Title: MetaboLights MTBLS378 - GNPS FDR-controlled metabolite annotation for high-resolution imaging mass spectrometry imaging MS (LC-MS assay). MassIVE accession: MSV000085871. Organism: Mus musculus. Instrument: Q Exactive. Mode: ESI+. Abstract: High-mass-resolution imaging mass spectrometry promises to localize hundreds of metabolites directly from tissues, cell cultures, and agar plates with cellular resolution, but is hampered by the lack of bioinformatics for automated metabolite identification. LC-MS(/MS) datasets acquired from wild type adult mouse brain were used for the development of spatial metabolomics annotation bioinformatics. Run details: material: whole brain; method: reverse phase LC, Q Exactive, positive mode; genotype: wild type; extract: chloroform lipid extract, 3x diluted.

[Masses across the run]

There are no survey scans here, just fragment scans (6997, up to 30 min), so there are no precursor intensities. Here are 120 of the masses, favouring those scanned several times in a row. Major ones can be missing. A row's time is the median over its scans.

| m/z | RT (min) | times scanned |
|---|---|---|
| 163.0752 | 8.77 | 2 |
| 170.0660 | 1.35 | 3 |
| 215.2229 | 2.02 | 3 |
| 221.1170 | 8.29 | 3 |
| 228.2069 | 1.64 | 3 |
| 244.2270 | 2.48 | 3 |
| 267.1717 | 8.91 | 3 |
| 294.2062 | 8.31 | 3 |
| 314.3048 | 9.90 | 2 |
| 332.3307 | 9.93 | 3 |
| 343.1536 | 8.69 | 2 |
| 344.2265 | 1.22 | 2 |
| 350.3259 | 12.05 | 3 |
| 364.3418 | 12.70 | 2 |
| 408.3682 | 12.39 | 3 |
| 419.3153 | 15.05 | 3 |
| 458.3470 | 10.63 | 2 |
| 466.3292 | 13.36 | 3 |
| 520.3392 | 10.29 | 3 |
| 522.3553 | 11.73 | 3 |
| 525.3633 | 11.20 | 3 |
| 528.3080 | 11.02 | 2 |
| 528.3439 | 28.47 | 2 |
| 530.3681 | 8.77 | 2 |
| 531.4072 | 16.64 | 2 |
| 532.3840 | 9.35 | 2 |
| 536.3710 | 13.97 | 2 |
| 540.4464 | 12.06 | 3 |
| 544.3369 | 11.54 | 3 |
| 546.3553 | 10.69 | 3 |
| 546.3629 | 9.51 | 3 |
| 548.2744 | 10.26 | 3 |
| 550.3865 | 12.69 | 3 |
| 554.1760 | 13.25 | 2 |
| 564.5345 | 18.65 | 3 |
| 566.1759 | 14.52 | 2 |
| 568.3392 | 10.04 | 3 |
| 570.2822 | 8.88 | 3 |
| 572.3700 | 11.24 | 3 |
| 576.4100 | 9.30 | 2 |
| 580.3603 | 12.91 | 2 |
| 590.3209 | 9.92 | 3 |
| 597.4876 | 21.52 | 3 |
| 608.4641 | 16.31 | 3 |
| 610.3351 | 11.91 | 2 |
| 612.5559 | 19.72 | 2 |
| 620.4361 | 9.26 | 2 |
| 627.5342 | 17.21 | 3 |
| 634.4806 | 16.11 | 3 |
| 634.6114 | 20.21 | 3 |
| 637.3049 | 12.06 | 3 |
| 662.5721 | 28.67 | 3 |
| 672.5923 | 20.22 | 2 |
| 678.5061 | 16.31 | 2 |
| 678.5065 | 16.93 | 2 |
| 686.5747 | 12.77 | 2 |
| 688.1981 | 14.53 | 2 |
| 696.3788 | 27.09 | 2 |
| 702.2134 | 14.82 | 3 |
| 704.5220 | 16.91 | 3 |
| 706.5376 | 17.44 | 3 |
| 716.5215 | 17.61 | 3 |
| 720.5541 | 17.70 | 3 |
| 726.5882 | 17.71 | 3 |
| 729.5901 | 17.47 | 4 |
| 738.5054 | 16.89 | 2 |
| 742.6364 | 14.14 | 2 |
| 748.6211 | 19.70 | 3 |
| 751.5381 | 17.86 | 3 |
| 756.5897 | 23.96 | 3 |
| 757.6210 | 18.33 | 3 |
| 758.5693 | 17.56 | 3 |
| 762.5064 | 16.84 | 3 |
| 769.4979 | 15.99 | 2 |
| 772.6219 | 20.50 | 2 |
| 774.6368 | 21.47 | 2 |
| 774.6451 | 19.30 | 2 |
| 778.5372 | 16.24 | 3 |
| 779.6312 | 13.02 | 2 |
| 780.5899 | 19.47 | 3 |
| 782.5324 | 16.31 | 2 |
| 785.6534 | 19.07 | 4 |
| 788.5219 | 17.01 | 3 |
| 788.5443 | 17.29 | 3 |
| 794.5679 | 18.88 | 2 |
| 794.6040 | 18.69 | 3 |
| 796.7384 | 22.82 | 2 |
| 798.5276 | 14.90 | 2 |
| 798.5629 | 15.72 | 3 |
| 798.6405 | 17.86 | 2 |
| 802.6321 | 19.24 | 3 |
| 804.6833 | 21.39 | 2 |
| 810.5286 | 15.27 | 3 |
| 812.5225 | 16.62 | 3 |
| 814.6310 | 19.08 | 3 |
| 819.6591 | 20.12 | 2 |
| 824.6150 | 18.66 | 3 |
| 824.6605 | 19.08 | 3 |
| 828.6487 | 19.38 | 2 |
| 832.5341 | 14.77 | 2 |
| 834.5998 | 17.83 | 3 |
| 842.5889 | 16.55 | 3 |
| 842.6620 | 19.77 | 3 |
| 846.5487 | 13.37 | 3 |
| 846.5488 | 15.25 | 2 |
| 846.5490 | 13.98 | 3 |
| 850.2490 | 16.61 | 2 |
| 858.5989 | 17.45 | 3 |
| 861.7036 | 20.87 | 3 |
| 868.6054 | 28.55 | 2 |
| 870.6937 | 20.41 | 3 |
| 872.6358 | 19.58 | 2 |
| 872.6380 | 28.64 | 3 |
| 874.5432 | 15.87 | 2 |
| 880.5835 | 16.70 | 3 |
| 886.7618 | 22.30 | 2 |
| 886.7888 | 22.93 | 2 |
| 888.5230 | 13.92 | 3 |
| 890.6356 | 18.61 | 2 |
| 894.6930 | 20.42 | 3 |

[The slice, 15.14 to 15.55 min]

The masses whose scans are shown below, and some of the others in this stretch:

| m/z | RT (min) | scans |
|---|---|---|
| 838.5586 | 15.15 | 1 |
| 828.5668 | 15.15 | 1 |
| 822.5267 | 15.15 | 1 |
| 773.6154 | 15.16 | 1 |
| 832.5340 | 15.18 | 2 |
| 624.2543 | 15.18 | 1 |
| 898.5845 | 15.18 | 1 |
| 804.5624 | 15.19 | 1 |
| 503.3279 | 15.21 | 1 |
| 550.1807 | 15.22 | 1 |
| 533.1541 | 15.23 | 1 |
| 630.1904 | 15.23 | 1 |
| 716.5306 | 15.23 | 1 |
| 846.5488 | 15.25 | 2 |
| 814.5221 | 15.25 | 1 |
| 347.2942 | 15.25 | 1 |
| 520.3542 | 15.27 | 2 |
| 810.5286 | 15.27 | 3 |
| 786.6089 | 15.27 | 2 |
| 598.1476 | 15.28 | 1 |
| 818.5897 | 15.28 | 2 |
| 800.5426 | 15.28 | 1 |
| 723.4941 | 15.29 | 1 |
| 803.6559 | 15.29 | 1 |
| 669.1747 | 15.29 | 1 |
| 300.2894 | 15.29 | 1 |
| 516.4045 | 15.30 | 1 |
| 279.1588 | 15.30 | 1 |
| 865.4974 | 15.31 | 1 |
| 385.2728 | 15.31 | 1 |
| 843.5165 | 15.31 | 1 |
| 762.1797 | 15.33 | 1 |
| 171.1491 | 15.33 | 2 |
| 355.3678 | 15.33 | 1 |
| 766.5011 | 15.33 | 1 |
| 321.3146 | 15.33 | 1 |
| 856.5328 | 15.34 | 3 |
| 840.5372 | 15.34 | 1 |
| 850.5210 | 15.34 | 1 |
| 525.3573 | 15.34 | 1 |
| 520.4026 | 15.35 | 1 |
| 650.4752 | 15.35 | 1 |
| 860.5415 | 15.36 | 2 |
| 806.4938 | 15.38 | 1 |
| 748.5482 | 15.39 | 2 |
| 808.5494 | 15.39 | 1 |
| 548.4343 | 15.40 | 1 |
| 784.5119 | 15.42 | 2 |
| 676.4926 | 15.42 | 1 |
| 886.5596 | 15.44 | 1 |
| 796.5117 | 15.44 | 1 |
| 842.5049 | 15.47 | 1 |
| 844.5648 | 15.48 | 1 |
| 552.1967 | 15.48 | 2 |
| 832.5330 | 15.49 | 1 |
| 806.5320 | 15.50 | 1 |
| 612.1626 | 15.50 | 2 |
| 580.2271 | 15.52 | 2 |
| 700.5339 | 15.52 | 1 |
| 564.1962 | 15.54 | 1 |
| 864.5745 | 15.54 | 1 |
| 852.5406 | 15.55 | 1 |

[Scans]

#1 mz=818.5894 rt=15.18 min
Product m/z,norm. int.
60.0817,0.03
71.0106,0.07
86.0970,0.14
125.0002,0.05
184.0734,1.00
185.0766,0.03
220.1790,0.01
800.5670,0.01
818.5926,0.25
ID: Tentatively the lipid PC 36:2;O2 (C44H84NO10P, [M+H]+).

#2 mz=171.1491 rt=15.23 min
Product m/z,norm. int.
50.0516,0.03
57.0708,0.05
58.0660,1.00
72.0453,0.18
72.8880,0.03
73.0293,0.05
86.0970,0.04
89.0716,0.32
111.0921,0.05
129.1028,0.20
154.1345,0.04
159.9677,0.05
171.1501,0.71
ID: Assigned product ions: 129.1028 C6H13N2O+, 89.0716 C3H9N2O+, 58.0660 C3H8N+. Ion formula C9H19N2O+; adduct and structure open.

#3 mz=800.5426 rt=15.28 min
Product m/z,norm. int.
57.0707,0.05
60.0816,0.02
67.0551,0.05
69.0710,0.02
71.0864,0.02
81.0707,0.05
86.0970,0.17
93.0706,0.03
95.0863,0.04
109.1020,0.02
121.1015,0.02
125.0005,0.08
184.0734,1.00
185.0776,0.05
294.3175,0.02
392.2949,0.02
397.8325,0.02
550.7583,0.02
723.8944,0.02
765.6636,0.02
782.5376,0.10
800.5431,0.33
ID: Ion C43H79NO10P+, likely [M+H]+ of C43H78NO10P; structure open.

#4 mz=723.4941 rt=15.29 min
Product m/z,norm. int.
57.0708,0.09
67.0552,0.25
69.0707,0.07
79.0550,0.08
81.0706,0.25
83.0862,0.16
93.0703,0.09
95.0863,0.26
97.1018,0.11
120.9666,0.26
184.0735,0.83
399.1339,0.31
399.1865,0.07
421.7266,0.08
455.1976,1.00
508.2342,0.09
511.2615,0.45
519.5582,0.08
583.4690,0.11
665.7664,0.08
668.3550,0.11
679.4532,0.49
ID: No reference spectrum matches. No formula scored well. Low-mass fragments fit 97.1018 C7H13+, 95.0863 C7H11+, 83.0862 C6H11+, 81.0706 C6H9+, 67.0552 C5H7+.

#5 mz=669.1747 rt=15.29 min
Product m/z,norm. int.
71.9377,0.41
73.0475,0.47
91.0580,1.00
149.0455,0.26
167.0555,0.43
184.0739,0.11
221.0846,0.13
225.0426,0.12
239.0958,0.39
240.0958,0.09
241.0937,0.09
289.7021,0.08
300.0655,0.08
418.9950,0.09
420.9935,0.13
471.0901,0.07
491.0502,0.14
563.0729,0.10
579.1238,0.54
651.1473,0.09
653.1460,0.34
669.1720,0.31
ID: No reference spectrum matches. No formula scored well.

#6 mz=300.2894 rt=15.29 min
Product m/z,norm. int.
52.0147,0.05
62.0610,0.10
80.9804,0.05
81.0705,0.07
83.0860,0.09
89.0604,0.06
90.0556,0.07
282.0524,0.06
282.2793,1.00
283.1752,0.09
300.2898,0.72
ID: Tentatively the lipid SPB 18:1;O2 (C18H37NO2, [M+H]+).

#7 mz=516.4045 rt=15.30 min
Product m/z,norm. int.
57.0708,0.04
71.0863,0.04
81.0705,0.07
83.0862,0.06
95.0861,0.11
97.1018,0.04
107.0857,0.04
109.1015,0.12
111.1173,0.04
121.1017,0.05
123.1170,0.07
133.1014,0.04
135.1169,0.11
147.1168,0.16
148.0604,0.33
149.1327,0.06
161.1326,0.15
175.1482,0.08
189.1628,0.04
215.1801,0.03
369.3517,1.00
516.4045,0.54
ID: Ion C32H54NO4+, likely [M+H]+ of C32H53NO4; structure open.

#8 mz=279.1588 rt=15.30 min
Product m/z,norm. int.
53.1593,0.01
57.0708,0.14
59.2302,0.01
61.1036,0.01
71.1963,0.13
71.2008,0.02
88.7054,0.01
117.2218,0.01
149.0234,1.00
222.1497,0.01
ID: Assigned product ions: 149.0234 C8H5O3+, 57.0708 C4H9+. Tentatively Dibutyl phthalate, CCCCOC(=O)c1ccccc1C(=O)OCCCC or a related isomer (C16H22O4, [M+H]+).
Ranked candidates for C16H22O4 [M+H]+: Dibutyl phthalate, CCCCOC(=O)c1ccccc1C(=O)OCCCC: 0.41; Diisobutyl phthalate, CC(C)COC(=O)c1ccccc1C(=O)OCC(C)C: 0.12; MEHP, CCCCC(CC)COC(=O)c1ccccc1C(=O)O: 0.06; Octyl hydrogen phthalate, CCCCCCCCOC(=O)c1ccccc1C(=O)O: 0.05; other: 0.36

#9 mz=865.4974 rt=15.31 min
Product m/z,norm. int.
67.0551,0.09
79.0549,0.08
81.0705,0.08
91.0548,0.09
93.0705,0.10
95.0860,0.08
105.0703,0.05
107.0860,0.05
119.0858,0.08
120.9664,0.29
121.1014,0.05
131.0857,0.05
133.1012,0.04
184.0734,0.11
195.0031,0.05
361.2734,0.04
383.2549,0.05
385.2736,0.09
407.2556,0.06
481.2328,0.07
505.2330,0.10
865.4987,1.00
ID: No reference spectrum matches. No formula scored well. Low-mass fragments fit 95.0860 C7H11+, 93.0705 C7H9+, 91.0548 C7H7+, 79.0549 C6H7+, 67.0551 C5H7+. Often a marker: 91.0548 (benzyl or tropylium); isomers are possible.

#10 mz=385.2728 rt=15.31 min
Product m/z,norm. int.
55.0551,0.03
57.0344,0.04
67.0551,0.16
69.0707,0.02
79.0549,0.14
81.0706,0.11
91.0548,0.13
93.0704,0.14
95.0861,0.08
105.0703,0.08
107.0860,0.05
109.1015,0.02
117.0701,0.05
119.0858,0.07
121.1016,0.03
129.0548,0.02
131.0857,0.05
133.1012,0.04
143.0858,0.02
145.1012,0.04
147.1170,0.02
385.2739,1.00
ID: Ion formula C25H37O3+; adduct and structure open.

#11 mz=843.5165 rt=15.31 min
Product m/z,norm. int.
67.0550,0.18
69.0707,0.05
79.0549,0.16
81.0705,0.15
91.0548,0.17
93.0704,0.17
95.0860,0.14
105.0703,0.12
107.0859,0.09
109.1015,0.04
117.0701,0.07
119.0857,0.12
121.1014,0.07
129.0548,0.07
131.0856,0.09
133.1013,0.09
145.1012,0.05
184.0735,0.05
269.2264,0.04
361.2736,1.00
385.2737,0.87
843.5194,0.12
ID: Ion formula probably C48H76O10P+.

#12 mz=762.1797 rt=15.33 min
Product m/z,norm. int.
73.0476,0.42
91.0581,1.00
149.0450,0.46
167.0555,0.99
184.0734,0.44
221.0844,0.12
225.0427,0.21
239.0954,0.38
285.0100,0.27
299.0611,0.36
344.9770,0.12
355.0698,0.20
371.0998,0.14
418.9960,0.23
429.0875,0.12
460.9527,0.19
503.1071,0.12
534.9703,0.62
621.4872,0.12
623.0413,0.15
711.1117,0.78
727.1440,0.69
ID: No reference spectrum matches. No formula scored well. Losses from the precursor: H2O + NH3 to 727.1440.

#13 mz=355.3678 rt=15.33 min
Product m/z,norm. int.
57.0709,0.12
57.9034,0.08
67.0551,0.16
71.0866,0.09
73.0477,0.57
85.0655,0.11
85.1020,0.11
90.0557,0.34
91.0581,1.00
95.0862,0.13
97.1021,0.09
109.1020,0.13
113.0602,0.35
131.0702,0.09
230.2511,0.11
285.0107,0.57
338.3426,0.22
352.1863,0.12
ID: Ion formula C22H47N2O+; adduct and structure open. A better scan would help confirm this. Much of the strong signal is not assigned to this ion.

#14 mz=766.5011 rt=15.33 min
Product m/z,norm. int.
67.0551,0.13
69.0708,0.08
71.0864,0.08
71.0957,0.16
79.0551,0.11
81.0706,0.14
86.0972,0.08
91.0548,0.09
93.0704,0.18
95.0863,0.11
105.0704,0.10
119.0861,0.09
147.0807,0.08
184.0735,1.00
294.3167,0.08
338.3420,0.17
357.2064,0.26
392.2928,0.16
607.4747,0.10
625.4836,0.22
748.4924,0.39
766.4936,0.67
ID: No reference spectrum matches. No formula scored well. Losses from the precursor: H2O to 748.4924, C2H8NO4P to 625.4836. Low-mass fragments fit 95.0863 C7H11+, 93.0704 C7H9+, 81.0706 C6H9+, 79.0551 C6H7+, 67.0551 C5H7+.

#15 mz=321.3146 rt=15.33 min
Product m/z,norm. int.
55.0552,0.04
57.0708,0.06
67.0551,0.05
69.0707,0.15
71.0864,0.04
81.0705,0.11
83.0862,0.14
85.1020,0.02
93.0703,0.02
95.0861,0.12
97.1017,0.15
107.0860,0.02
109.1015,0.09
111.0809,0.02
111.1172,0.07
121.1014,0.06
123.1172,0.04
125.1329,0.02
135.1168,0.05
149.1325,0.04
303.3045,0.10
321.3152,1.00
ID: Ion formula C22H41O+; adduct and structure open.

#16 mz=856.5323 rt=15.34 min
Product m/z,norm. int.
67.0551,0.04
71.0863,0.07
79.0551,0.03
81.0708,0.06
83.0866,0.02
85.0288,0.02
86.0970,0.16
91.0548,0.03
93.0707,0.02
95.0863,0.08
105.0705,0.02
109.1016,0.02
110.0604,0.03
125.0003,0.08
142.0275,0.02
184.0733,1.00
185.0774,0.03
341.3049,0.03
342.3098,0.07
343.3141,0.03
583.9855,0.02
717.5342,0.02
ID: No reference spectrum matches. No formula scored well. Low-mass fragments fit 95.0863 C7H11+, 86.0970 C5H12N+, 81.0708 C6H9+, 71.0863 C5H11+.

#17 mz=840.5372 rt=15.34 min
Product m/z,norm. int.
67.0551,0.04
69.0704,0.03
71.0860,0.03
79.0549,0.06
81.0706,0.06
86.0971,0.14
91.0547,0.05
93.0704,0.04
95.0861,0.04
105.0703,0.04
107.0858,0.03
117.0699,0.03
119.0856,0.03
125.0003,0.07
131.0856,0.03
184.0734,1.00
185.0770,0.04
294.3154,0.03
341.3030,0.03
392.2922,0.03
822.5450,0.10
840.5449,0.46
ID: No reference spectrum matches. No formula scored well. Low-mass fragments fit 86.0971 C5H12N+, 81.0706 C6H9+, 79.0549 C6H7+.

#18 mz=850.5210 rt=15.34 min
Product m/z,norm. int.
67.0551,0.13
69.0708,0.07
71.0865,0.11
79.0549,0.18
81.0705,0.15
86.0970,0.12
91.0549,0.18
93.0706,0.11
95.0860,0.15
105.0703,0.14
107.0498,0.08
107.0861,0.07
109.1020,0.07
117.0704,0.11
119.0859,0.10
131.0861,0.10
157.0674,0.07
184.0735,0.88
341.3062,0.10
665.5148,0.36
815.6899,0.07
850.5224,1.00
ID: Ion C46H77NO11P+, likely [M+H]+ of C46H76NO11P; structure open.

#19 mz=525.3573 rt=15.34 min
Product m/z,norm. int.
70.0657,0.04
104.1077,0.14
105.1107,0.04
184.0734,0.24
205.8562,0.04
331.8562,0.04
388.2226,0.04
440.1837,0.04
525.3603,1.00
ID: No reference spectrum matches. No formula scored well. Low-mass fragments fit 104.1077 C5H14NO+, 70.0657 C4H8N+. Often a marker: 104.1077 (choline), 70.0657 (proline immonium); isomers are possible.

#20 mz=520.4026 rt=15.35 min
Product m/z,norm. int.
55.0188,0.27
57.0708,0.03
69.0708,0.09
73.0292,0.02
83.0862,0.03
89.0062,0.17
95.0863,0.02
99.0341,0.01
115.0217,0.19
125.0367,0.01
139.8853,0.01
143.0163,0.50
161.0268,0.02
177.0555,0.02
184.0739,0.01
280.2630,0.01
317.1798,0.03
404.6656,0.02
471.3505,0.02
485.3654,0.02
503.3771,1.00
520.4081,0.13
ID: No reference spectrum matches. Tentative formulas, best first: C28H58NO5S+ 0.64. Losses from the precursor: NH3 to 503.3771. Low-mass fragments fit 69.0708 C5H9+.

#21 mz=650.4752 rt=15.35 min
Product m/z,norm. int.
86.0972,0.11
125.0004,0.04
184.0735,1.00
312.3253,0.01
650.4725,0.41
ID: Ion formula C34H69NO8P+; adduct and structure open.

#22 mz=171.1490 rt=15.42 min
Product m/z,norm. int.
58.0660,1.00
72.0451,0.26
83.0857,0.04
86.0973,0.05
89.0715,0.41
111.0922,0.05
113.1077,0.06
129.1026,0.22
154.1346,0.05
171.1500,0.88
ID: Fragment formulas: 89.0715 C3H9N2O+, 72.0451 C3H6NO+, 58.0660 C3H8N+. Ion formula C9H19N2O+; adduct and structure open.

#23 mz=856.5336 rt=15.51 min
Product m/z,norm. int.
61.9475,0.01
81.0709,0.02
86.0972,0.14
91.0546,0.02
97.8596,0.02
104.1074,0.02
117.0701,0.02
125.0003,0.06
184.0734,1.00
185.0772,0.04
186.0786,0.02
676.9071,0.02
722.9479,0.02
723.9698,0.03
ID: Ion formula probably C45H79NO12P+. This ion alone may not settle the call.

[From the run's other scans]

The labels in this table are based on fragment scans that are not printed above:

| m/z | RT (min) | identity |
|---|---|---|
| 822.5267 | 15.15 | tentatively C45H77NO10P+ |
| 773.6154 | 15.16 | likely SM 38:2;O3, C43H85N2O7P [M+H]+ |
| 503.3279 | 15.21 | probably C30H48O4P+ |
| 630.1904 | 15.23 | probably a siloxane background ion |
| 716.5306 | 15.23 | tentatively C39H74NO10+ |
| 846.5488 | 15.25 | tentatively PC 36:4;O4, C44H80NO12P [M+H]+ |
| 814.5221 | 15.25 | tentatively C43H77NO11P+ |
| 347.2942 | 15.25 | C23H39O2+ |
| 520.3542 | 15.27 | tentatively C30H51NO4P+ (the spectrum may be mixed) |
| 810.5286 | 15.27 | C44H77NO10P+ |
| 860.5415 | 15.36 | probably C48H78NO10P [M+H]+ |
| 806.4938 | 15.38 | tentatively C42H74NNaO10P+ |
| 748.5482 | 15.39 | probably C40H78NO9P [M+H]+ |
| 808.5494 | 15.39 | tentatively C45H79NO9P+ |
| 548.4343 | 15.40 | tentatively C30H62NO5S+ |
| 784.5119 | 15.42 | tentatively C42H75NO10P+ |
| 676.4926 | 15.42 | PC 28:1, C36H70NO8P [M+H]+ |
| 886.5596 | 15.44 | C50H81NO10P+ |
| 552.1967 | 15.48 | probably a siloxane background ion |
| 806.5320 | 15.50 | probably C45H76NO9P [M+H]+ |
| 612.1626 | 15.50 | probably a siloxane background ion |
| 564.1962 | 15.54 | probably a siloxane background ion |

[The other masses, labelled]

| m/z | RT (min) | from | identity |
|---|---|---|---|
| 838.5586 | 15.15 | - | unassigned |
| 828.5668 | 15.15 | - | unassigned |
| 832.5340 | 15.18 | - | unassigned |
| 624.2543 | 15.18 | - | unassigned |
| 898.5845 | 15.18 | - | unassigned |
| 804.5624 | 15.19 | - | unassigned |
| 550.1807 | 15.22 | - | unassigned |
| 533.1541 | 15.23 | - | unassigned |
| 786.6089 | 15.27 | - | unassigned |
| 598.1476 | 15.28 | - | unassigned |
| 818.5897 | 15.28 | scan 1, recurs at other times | tentatively PC 36:2;O2, C44H84NO10P [M+H]+ (perhaps background, or a peak's tail) |
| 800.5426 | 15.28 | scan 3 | probably C43H78NO10P [M+H]+ |
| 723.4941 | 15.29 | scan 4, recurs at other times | unassigned (perhaps background, or a peak's tail) |
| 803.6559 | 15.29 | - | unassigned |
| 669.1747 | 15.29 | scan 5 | unassigned |
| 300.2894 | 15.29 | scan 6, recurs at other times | tentatively SPB 18:1;O2, C18H37NO2 [M+H]+ (perhaps background, or a peak's tail) |
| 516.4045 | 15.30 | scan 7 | probably C32H53NO4 [M+H]+ |
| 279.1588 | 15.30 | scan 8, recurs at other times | tentatively Dibutyl phthalate or an isomer, C16H22O4 [M+H]+, usually a lab contaminant (perhaps background, or a peak's tail) |
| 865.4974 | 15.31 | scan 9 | unassigned |
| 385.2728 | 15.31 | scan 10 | C25H37O3+ |
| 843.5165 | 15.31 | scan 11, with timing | probably [M+H-NH3]+ of the molecule that gives 860.5415 (C48H78NO10P) |
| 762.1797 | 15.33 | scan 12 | unassigned |
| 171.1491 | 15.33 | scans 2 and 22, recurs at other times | C9H19N2O+ (perhaps background, or a peak's tail) |
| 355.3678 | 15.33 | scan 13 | probably C22H47N2O+ (the spectrum may be mixed) |
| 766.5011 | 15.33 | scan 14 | unassigned |
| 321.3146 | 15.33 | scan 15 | C22H41O+ |
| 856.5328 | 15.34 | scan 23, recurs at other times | tentatively C45H79NO12P+ (perhaps background, or a peak's tail) |
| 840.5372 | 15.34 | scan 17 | unassigned |
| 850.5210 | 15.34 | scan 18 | probably C46H76NO11P [M+H]+ |
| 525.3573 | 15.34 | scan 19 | unassigned |
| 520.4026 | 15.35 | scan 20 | unassigned |
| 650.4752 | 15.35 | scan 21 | C34H69NO8P+ |
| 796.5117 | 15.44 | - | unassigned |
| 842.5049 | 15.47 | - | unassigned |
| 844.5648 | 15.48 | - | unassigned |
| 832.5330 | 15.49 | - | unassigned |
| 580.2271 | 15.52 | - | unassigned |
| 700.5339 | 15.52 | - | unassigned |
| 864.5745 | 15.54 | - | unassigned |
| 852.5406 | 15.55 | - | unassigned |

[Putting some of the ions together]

- At 15.36 min, 2 masses probably come from one molecule, C48H78NO10P: 860.5415 [M+H]+ and 843.5165 [M+H-NH3]+.